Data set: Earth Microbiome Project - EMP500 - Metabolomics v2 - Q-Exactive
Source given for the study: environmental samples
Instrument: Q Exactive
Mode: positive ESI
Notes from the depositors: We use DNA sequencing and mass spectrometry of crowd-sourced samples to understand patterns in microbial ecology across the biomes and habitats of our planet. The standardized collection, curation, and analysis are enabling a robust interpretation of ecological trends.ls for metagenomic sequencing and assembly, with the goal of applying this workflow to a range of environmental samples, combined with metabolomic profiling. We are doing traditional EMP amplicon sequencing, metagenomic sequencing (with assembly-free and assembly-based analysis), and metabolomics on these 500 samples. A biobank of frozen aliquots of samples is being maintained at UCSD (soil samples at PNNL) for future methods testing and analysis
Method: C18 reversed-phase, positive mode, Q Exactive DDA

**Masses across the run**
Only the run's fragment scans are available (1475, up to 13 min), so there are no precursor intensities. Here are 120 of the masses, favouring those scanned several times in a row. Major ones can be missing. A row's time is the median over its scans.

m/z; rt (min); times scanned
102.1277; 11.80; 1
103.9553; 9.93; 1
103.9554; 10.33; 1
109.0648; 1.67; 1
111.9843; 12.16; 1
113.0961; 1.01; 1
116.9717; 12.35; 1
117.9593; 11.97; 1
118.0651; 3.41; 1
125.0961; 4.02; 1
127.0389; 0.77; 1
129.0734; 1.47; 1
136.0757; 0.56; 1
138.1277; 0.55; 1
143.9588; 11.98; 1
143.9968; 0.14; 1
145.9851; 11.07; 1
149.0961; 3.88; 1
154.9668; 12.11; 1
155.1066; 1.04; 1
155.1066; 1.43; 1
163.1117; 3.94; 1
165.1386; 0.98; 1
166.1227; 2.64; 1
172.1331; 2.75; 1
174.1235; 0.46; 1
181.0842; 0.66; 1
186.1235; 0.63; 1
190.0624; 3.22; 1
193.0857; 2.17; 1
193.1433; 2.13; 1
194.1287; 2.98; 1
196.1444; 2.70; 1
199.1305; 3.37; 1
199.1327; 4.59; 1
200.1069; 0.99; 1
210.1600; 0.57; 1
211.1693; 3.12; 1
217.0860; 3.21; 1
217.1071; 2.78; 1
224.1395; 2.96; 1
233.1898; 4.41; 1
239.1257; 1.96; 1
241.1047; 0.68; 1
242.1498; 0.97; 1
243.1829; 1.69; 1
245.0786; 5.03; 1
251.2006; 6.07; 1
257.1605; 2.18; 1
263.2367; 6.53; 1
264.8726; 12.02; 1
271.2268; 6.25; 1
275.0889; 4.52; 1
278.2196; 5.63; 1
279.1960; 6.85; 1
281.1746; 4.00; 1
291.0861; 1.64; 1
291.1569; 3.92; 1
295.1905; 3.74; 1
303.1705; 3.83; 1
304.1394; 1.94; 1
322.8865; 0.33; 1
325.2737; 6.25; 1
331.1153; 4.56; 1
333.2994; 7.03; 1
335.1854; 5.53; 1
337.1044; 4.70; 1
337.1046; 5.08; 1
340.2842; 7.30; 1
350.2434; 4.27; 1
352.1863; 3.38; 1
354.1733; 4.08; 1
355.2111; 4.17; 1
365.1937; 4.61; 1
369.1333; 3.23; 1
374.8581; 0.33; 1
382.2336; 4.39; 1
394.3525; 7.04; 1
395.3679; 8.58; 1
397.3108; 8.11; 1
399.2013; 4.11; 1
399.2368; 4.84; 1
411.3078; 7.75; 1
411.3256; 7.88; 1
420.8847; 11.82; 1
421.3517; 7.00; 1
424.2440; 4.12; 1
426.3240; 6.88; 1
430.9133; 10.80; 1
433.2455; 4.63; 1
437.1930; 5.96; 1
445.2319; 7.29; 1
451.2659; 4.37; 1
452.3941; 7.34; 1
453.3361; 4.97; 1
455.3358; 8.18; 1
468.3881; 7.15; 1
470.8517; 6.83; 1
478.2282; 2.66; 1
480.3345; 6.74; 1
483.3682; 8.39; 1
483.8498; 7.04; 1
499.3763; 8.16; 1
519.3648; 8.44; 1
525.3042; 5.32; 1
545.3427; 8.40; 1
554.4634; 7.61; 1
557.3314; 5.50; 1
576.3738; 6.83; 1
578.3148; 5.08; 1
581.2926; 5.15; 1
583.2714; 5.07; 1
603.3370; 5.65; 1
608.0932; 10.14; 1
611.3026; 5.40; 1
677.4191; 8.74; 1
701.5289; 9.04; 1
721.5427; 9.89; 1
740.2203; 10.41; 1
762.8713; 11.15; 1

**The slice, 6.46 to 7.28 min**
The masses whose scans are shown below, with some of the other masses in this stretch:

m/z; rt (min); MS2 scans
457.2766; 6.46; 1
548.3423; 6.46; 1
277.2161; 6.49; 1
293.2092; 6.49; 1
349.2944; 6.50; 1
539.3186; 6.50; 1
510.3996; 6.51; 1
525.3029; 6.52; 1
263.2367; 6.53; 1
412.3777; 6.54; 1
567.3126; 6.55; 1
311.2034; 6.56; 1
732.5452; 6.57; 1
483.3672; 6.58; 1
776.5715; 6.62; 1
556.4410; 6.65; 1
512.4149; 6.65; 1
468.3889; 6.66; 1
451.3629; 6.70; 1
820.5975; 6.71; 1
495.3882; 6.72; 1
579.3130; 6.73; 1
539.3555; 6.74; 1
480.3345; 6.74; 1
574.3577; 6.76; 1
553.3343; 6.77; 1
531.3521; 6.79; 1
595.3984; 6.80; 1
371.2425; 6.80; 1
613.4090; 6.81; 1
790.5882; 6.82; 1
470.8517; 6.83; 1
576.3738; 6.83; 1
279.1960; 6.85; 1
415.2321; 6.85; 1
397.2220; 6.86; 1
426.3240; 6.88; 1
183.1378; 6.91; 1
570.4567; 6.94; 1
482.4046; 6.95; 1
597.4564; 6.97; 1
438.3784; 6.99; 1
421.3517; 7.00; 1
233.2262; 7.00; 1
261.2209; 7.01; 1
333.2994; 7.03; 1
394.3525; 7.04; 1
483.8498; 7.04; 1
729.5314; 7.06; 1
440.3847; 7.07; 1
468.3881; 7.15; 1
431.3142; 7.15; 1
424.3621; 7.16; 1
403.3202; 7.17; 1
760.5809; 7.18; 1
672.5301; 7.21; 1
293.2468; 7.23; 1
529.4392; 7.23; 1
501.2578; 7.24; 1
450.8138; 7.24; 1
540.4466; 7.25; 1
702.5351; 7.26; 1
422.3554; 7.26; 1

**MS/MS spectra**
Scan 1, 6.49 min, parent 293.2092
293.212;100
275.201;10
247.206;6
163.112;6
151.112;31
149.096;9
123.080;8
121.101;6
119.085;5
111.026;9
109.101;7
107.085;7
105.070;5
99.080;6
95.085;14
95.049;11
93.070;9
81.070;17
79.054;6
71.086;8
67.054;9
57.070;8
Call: Low-mass fragments fit 163.112 C11H15O+, 151.112 C10H15O+, 149.096 C10H13O+, 123.080 C8H11O+, 121.101 C9H13+, 119.085 C9H11+, 109.101 C8H13+, 107.085 C8H11+, 105.070 C8H9+, 99.080 C6H11O+, 95.085 C7H11+, 95.049 C6H7O+, 93.070 C7H9+, 81.070 C6H9+, 79.054 C6H7+, 71.086 C5H11+, 67.054 C5H7+, 57.070 C4H9+.

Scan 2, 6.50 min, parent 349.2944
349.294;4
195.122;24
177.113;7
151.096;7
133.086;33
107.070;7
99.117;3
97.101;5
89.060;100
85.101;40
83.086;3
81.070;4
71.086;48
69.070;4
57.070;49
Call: [M+H]+ of C19H40O5; probably 2-[2-[2-(2-undecoxyethoxy)ethoxy]ethoxy]ethanol, CCCCCCCCCCCOCCOCCOCCOCCO or a near isomer. Confidence 0.72. Likely class: Organooxygen compounds.
Peak formulas, by exact mass: 57.070 C4H9+; 71.086 C5H11+; 85.101 C6H13+; 97.101 C7H13+; 107.070 C4H11O3+; 151.096 C6H15O4+; 195.122 C8H19O5+; 349.294 precursor

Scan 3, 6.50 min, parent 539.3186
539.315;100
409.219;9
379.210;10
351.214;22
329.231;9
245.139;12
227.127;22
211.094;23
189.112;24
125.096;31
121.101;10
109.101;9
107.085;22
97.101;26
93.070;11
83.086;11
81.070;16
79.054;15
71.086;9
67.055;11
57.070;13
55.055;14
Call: Low-mass fragments fit 125.096 C8H13O+, 121.101 C9H13+, 109.101 C8H13+, 107.085 C8H11+, 97.101 C7H13+, 93.070 C7H9+, 83.086 C6H11+, 81.070 C6H9+, 79.054 C6H7+, 71.086 C5H11+, 57.070 C4H9+, 55.055 C4H7+. Ranked ion formulas (unconfirmed): C27H48NaO9+, score 0.26.

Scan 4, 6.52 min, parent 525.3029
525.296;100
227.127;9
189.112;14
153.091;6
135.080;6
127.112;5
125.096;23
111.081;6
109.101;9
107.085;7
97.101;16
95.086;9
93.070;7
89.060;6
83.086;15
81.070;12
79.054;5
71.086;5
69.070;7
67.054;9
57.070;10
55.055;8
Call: Ranked ion formulas (unconfirmed): C32H45O4S+, score 0.70; C26H46NaO9+, score 0.13. Under C32H45O4S+: assigned ions: 227.127 C12H19O4+, 189.112 C9H17O4+, 153.091 C9H13O2+, 135.080 C9H11O+, 127.112 C8H15O+, 125.096 C8H13O+, 111.081 C7H11O+, 109.101 C8H13+, 107.085 C8H11+, 97.101 C7H13+, 95.086 C7H11+, 93.070 C7H9+, 83.086 C6H11+, 81.070 C6H9+, 79.054 C6H7+, 71.086 C5H11+, 69.070 C5H9+, 67.054 C5H7+, 57.070 C4H9+, 55.055 C4H7+.

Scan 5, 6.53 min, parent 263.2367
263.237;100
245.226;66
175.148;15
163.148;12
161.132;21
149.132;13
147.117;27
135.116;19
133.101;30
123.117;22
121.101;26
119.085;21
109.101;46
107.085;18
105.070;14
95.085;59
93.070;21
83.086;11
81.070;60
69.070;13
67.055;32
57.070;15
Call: The ion is C18H31O+. Confidence 1.00. Likely class: Fatty Acyls.
Peak formulas, by exact mass: 57.070 C4H9+; 67.055 C5H7+; 69.070 C5H9+; 81.070 C6H9+; 83.086 C6H11+; 93.070 C7H9+; 95.085 C7H11+; 105.070 C8H9+; 107.085 C8H11+; 109.101 C8H13+; 119.085 C9H11+; 121.101 C9H13+; 123.117 C9H15+; 133.101 C10H13+; 135.116 C10H15+; 147.117 C11H15+; 149.132 C11H17+; 161.132 C12H17+; 163.148 C12H19+; 175.148 C13H19+ loss of C5H12O; 245.226 C18H29+ loss of H2O; 263.237 precursor

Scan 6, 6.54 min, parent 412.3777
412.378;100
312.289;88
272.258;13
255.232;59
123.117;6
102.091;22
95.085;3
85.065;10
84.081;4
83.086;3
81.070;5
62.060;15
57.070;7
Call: Ion C25H50NO3+, likely [M+H]+ of C25H49NO3; structure open. Confidence 0.90. Likely class: Fatty Acyls.
Peak formulas, by exact mass: 57.070 C4H9+; 62.060 C2H8NO+; 81.070 C6H9+; 84.081 C5H10N+; 85.065 C5H9O+; 102.091 C5H12NO+; 123.117 C9H15+; 255.232 C16H31O2+; 272.258 C16H34NO2+; 312.289 C19H38NO2+; 412.378 precursor
Chance of each structure for C25H49NO3 [M+H]+: 0.18 CCCCCCCCCCCCCC(=O)OCCN1C(C)(C)CC(O)CC1(C)C (in silico); 0.82 other

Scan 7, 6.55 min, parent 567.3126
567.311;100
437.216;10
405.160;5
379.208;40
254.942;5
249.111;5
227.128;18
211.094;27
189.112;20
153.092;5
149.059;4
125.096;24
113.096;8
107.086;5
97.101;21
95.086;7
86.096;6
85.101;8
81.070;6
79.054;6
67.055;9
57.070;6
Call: Low-mass fragments fit 125.096 C8H13O+, 113.096 C7H13O+, 107.086 C8H11+, 97.101 C7H13+, 95.086 C7H11+, 86.096 C5H12N+, 85.101 C6H13+, 81.070 C6H9+, 79.054 C6H7+, 67.055 C5H7+, 57.070 C4H9+.

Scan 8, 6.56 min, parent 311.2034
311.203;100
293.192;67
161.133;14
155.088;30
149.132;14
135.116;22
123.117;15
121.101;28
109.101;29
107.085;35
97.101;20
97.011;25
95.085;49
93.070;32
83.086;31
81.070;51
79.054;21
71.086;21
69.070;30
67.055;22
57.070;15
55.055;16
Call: Tentative composition C18H31O2S+. Confidence 0.61.
Peak formulas, by exact mass: 55.055 C4H7+; 57.070 C4H9+; 67.055 C5H7+; 69.070 C5H9+; 71.086 C5H11+; 79.054 C6H7+; 81.070 C6H9+; 83.086 C6H11+; 93.070 C7H9+; 95.085 C7H11+; 97.011 C5H5S+; 97.101 C7H13+; 107.085 C8H11+; 109.101 C8H13+; 121.101 C9H13+; 123.117 C9H15+; 135.116 C10H15+; 149.132 C11H17+; 155.088 C9H15S+; 161.133 C12H17+; 311.203 precursor

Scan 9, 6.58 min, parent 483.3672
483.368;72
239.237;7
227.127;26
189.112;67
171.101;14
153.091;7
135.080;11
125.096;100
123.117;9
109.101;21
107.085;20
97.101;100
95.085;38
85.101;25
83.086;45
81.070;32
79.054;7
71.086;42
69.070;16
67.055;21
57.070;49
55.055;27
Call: Ranked ion formulas (unconfirmed): C28H51O6+, score 0.87. The first would be C28H50O6 as [M+H]+. Under C28H51O6+: fragments: 239.237 C16H31O+, 227.127 C12H19O4+, 189.112 C9H17O4+, 171.101 C9H15O3+, 153.091 C9H13O2+, 135.080 C9H11O+, 125.096 C8H13O+, 123.117 C9H15+, 109.101 C8H13+, 107.085 C8H11+, 97.101 C7H13+, 95.085 C7H11+, 85.101 C6H13+, 83.086 C6H11+, 81.070 C6H9+, 79.054 C6H7+, 71.086 C5H11+, 69.070 C5H9+, 67.055 C5H7+, 57.070 C4H9+, 55.055 C4H7+.

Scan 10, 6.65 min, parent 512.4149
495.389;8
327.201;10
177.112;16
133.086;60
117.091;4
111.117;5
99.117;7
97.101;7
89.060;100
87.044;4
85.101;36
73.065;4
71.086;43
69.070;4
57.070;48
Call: Tentatively Dodecylheptaglycol, CCCCCCCCCCCCOCCOCCOCCOCCOCCOCCOCCO or a related isomer (C26H54O8, [M+NH4]+). Confidence 0.54.
Peak formulas, by exact mass: 57.070 C4H9+; 71.086 C5H11+; 73.065 C4H9O+; 85.101 C6H13+; 89.060 C4H9O2+; 97.101 C7H13+; 99.117 C7H15+; 111.117 C8H15+; 133.086 C6H13O3+; 177.112 C8H17O4+; 327.201 C14H31O8+; 495.389 C26H55O8+ loss of NH3

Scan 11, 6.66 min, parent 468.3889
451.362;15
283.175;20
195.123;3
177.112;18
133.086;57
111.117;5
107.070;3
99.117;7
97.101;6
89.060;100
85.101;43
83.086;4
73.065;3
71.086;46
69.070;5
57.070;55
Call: Tentatively Hexaethylene glycol monododecyl ether, CCCCCCCCCCCCOCCOCCOCCOCCOCCOCCO or a related isomer (C24H50O7, [M+NH4]+). Confidence 0.57. Likely class: Organooxygen compounds.
Peak formulas, by exact mass: 57.070 C4H9+; 69.070 C5H9+; 71.086 C5H11+; 83.086 C6H11+; 85.101 C6H13+; 97.101 C7H13+; 99.117 C7H15+; 111.117 C8H15+; 283.175 C12H27O7+; 451.362 C24H51O7+ loss of NH3

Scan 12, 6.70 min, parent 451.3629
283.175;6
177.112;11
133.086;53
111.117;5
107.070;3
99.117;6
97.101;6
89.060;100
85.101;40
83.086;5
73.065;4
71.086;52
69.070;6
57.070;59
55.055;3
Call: Elutes with scan 11, and the two masses fit one molecule, C24H50O7, as [M+NH4]+ there and [M+H]+ here. That would make the ion C24H51O7+.
Peak formulas, by exact mass: 57.070 C4H9+; 69.070 C5H9+; 71.086 C5H11+; 73.065 C4H9O+; 83.086 C6H11+; 85.101 C6H13+; 97.101 C7H13+; 99.117 C7H15+; 111.117 C8H15+; 283.175 C12H27O7+

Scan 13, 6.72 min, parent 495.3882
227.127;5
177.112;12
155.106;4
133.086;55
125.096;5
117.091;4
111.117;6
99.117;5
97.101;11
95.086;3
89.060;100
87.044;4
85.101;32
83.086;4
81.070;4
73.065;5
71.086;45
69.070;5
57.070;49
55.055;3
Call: Elutes with scan 10, and together they fit one molecule, C26H54O8, as [M+NH4]+ there and [M+H]+ here. That would make the ion C26H55O8+.
Peak formulas, by exact mass: 57.070 C4H9+; 69.070 C5H9+; 71.086 C5H11+; 73.065 C4H9O+; 83.086 C6H11+; 85.101 C6H13+; 87.044 C4H7O2+; 89.060 C4H9O2+; 97.101 C7H13+; 99.117 C7H15+; 111.117 C8H15+; 133.086 C6H13O3+; 177.112 C8H17O4+

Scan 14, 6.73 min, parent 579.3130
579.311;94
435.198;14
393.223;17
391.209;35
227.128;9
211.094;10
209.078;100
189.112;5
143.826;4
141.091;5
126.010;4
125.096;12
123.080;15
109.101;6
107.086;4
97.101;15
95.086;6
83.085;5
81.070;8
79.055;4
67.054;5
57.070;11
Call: Low-mass fragments fit 141.091 C8H13O2+, 125.096 C8H13O+, 123.080 C8H11O+, 109.101 C8H13+, 97.101 C7H13+, 95.086 C7H11+, 81.070 C6H9+, 57.070 C4H9+. Ranked ion formulas (unconfirmed): C29H48NaO10+, score 0.21.

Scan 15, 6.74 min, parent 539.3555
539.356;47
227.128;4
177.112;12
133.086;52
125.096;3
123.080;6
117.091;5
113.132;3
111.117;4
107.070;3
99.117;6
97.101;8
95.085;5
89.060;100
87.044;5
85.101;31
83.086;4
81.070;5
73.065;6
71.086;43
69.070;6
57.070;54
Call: Low-mass fragments fit 133.086 C6H13O3+, 123.080 C8H11O+, 99.117 C7H15+, 97.101 C7H13+, 95.085 C7H11+, 89.060 C4H9O2+, 85.101 C6H13+, 73.065 C4H9O+, 71.086 C5H11+, 69.070 C5H9+, 57.070 C4H9+. Ranked ion formulas (unconfirmed): C28H52NaO8+, score 0.11.

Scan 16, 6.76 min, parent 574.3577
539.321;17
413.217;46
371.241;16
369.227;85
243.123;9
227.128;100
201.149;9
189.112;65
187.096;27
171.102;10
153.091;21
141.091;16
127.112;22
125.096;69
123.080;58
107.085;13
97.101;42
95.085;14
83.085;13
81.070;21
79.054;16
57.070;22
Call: Precursor loses H2O + NH3 to 539.321. Ranked ion formulas (unconfirmed): C29H52NO10+, score 0.69. Under C29H52NO10+: peaks explained: 539.321 C29H47O9+, 413.217 C21H33O8+, 371.241 C20H35O6+, 369.227 C20H33O6+, 243.123 C12H19O5+, 227.128 C12H19O4+, 201.149 C11H21O3+, 189.112 C9H17O4+, 187.096 C9H15O4+, 171.102 C9H15O3+, 153.091 C9H13O2+, 141.091 C8H13O2+, 127.112 C8H15O+, 125.096 C8H13O+, 123.080 C8H11O+, 107.085 C8H11+, 97.101 C7H13+, 95.085 C7H11+, 83.085 C6H11+, 81.070 C6H9+, 79.054 C6H7+, 57.070 C4H9+.

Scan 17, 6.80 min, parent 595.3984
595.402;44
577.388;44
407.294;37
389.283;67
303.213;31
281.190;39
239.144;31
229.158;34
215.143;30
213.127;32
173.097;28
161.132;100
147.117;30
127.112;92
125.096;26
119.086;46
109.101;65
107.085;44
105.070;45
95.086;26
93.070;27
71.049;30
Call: Formula only (level 4): ion C37H55O6+; adduct uncertain.
Peak formulas, by exact mass: 71.049 C4H7O+; 93.070 C7H9+; 95.086 C7H11+; 105.070 C8H9+; 107.085 C8H11+; 109.101 C8H13+; 119.086 C9H11+; 125.096 C8H13O+; 127.112 C8H15O+; 147.117 C11H15+; 161.132 C12H17+; 173.097 C12H13O+; 213.127 C15H17O+; 215.143 C15H19O+; 229.158 C16H21O+; 239.144 C17H19O+; 281.190 C20H25O+; 389.283 C28H37O+; 407.294 C28H39O2+; 577.388 C37H53O5+ loss of H2O; 595.402 precursor

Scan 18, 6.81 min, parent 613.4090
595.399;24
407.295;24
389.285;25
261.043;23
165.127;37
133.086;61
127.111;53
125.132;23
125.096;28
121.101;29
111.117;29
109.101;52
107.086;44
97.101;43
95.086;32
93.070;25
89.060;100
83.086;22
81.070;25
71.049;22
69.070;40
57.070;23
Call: Precursor loses H2O to 595.399. Low-mass fragments fit 165.127 C11H17O+, 133.086 C6H13O3+, 127.111 C8H15O+, 125.132 C9H17+, 125.096 C8H13O+, 121.101 C9H13+, 111.117 C8H15+, 109.101 C8H13+, 107.086 C8H11+, 97.101 C7H13+, 95.086 C7H11+, 93.070 C7H9+, 89.060 C4H9O2+, 83.086 C6H11+, 81.070 C6H9+, 71.049 C4H7O+, 69.070 C5H9+, 57.070 C4H9+.

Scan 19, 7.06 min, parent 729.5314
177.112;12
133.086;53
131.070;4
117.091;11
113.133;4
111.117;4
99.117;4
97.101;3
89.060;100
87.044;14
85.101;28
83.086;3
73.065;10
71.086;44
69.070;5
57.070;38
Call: Low-mass fragments fit 133.086 C6H13O3+, 117.091 C6H13O2+, 89.060 C4H9O2+, 87.044 C4H7O2+, 85.101 C6H13+, 73.065 C4H9O+, 71.086 C5H11+, 57.070 C4H9+.

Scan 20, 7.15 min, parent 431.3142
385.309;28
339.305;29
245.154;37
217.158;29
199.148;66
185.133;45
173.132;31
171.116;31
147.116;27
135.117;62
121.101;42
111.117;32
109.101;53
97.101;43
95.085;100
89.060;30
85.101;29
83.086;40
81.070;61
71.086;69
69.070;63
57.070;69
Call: The ion is C27H43O4+. This ion alone may not settle the call. Confidence 0.94.
Peak formulas, by exact mass: 57.070 C4H9+; 69.070 C5H9+; 71.086 C5H11+; 81.070 C6H9+; 83.086 C6H11+; 85.101 C6H13+; 95.085 C7H11+; 97.101 C7H13+; 109.101 C8H13+; 111.117 C8H15+; 121.101 C9H13+; 135.117 C10H15+; 147.116 C11H15+; 171.116 C13H15+; 173.132 C13H17+; 185.133 C14H17+; 199.148 C15H19+; 217.158 C15H21O+; 245.154 C16H21O2+; 339.305 C25H39+ loss of C2H4O4; 385.309 C26H41O2+ loss of CH2O2

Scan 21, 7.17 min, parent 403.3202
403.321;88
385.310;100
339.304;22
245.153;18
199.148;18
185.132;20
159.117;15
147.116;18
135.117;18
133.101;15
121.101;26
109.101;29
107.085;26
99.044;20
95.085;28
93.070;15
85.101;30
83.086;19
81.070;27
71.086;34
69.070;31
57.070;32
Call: Level 3: related to the [M+H-H2O]+ ion of cholestan-6-oxo-3,5-diol (LMST01010126), CC(C)CCCC(C)C1CCC2C3CC(=O)C4(O)CC(O)CCC4(C)C3CCC12C, with +O -CH2 (+1.9793 Da). Ion formula C26H43O3+. The formula is firmer than the structure.
Peak formulas, by exact mass: 57.070 C4H9+; 69.070 C5H9+; 71.086 C5H11+; 81.070 C6H9+; 83.086 C6H11+; 93.070 C7H9+; 95.085 C7H11+; 107.085 C8H11+; 109.101 C8H13+; 121.101 C9H13+; 133.101 C10H13+; 135.117 C10H15+; 147.116 C11H15+; 159.117 C12H15+; 185.132 C14H17+; 199.148 C15H19+; 385.310 C26H41O2+ loss of H2O; 403.321 precursor

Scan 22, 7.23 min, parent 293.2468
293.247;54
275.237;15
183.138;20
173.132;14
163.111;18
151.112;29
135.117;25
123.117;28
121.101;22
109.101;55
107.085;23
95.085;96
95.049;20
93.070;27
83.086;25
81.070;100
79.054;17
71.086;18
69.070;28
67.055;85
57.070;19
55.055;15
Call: Tentatively the lipid FA 18:3 methyl ester (C19H32O2, [M+H]+). Confidence 0.57.
Peak formulas, by exact mass: 55.055 C4H7+; 57.070 C4H9+; 67.055 C5H7+; 69.070 C5H9+; 71.086 C5H11+; 79.054 C6H7+; 81.070 C6H9+; 83.086 C6H11+; 93.070 C7H9+; 95.049 C6H7O+; 95.085 C7H11+; 107.085 C8H11+; 109.101 C8H13+; 121.101 C9H13+; 123.117 C9H15+; 135.117 C10H15+; 151.112 C10H15O+; 163.111 C11H15O+; 183.138 C11H19O2+; 275.237 C19H31O+ loss of H2O; 293.247 precursor

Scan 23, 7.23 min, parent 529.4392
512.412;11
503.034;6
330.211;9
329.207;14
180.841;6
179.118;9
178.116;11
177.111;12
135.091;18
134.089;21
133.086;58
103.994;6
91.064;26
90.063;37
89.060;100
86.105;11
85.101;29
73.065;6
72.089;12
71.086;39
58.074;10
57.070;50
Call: Precursor loses NH3 to 512.412. Low-mass fragments fit 133.086 C6H13O3+, 89.060 C4H9O2+, 85.101 C6H13+, 73.065 C4H9O+, 71.086 C5H11+, 57.070 C4H9+.

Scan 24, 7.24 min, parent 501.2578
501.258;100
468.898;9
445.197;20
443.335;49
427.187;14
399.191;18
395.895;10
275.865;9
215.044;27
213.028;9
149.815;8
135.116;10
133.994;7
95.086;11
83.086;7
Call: Low-mass fragments fit 135.116 C10H15+, 95.086 C7H11+, 83.086 C6H11+.

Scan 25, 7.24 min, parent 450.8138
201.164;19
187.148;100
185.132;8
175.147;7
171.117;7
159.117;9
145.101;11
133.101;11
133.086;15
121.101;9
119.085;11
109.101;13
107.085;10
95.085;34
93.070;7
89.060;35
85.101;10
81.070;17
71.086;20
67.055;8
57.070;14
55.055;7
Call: Low-mass fragments fit 171.117 C13H15+, 159.117 C12H15+, 145.101 C11H13+, 133.101 C10H13+, 133.086 C6H13O3+, 121.101 C9H13+, 119.085 C9H11+, 109.101 C8H13+, 107.085 C8H11+, 95.085 C7H11+, 93.070 C7H9+, 89.060 C4H9O2+, 85.101 C6H13+, 81.070 C6H9+, 71.086 C5H11+, 67.055 C5H7+, 57.070 C4H9+, 55.055 C4H7+.

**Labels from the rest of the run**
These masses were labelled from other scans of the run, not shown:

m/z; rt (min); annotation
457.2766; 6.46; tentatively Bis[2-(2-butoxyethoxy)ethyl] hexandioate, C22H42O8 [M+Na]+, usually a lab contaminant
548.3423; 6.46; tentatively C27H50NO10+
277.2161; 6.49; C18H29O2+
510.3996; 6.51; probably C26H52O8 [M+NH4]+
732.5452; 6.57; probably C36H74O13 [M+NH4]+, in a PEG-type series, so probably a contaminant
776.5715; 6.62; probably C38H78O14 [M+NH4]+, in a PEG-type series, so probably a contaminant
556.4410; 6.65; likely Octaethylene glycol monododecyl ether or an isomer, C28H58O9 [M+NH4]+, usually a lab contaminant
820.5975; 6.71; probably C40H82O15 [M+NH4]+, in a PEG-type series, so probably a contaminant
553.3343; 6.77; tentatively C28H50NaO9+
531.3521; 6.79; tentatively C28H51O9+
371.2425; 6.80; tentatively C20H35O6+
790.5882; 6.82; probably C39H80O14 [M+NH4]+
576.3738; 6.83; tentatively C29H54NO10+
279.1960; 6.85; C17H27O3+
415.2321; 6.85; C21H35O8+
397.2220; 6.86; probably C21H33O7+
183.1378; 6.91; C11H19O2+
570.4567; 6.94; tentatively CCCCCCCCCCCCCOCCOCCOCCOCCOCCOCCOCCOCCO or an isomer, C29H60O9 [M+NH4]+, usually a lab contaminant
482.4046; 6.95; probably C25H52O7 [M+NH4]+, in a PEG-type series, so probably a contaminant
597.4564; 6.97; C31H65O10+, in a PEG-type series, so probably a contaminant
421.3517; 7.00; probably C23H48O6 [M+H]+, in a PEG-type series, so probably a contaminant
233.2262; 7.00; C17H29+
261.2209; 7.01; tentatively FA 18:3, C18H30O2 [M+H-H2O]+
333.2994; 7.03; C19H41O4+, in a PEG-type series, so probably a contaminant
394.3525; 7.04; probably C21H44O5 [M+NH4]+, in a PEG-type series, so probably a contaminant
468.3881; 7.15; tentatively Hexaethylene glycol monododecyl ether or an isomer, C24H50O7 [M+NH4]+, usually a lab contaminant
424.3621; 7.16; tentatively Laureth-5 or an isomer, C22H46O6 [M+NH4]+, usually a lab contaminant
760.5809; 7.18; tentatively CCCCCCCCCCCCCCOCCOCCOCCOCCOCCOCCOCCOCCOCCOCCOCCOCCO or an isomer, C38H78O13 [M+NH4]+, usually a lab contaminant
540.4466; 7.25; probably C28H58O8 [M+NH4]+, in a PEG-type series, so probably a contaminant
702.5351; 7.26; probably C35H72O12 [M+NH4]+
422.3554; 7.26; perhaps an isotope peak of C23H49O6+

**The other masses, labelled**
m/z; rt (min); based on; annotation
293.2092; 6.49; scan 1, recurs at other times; not assigned (perhaps background, or a peak's tail)
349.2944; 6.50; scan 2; likely 2-[2-[2-(2-undecoxyethoxy)ethoxy]ethoxy]ethanol or an isomer, C19H40O5 [M+H]+, usually a lab contaminant
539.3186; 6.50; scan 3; not assigned
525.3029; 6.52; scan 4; not assigned
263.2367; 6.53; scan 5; C18H31O+
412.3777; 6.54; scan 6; probably C25H49NO3 [M+H]+
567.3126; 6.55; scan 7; not assigned
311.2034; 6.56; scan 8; tentatively C18H31O2S+
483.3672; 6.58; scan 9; not assigned
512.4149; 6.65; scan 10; tentatively Dodecylheptaglycol or an isomer, C26H54O8 [M+NH4]+, usually a lab contaminant
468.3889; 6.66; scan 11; tentatively Hexaethylene glycol monododecyl ether or an isomer, C24H50O7 [M+NH4]+, usually a lab contaminant
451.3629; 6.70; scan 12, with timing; probably [M+H]+ of the molecule that gives 468.3889 (tentatively Hexaethylene glycol monododecyl ether or an isomer), usually a lab contaminant
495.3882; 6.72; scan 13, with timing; probably [M+H]+ of the molecule that gives 512.4149 (tentatively Dodecylheptaglycol or an isomer), usually a lab contaminant
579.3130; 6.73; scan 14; not assigned
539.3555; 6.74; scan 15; not assigned
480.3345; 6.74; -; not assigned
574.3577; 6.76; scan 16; not assigned
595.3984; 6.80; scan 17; C37H55O6+
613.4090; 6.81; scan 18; not assigned
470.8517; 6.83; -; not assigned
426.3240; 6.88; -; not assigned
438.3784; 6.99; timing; probably [M+NH4]+ of the molecule that gives 421.3517 (C23H48O6), in a PEG-type series, so probably a contaminant
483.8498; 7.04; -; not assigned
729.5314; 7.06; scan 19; not assigned
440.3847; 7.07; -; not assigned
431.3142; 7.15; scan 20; probably C27H43O4+
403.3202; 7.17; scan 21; C26H43O3+
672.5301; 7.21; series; probably a PEG-type polymer or detergent, in a series 44.026 Da apart in neutral mass
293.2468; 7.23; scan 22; tentatively FA 18:3 methyl ester, C19H32O2 [M+H]+
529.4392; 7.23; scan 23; not assigned
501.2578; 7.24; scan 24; not assigned
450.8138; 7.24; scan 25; not assigned

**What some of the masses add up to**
- At 6.65 min, 2 masses probably come from one molecule, tentatively Dodecylheptaglycol or an isomer (C26H54O8), usually a lab contaminant: 512.4149 [M+NH4]+ and 495.3882 [M+H]+.
- At 6.66 min, 2 masses probably come from one molecule, tentatively Hexaethylene glycol monododecyl ether or an isomer (C24H50O7), usually a lab contaminant: 468.3889 [M+NH4]+ and 451.3629 [M+H]+.
- At 7.00 min, 2 masses probably come from one molecule, C23H48O6, in a PEG-type series, so probably a contaminant: 421.3517 [M+H]+ and 438.3784 [M+NH4]+.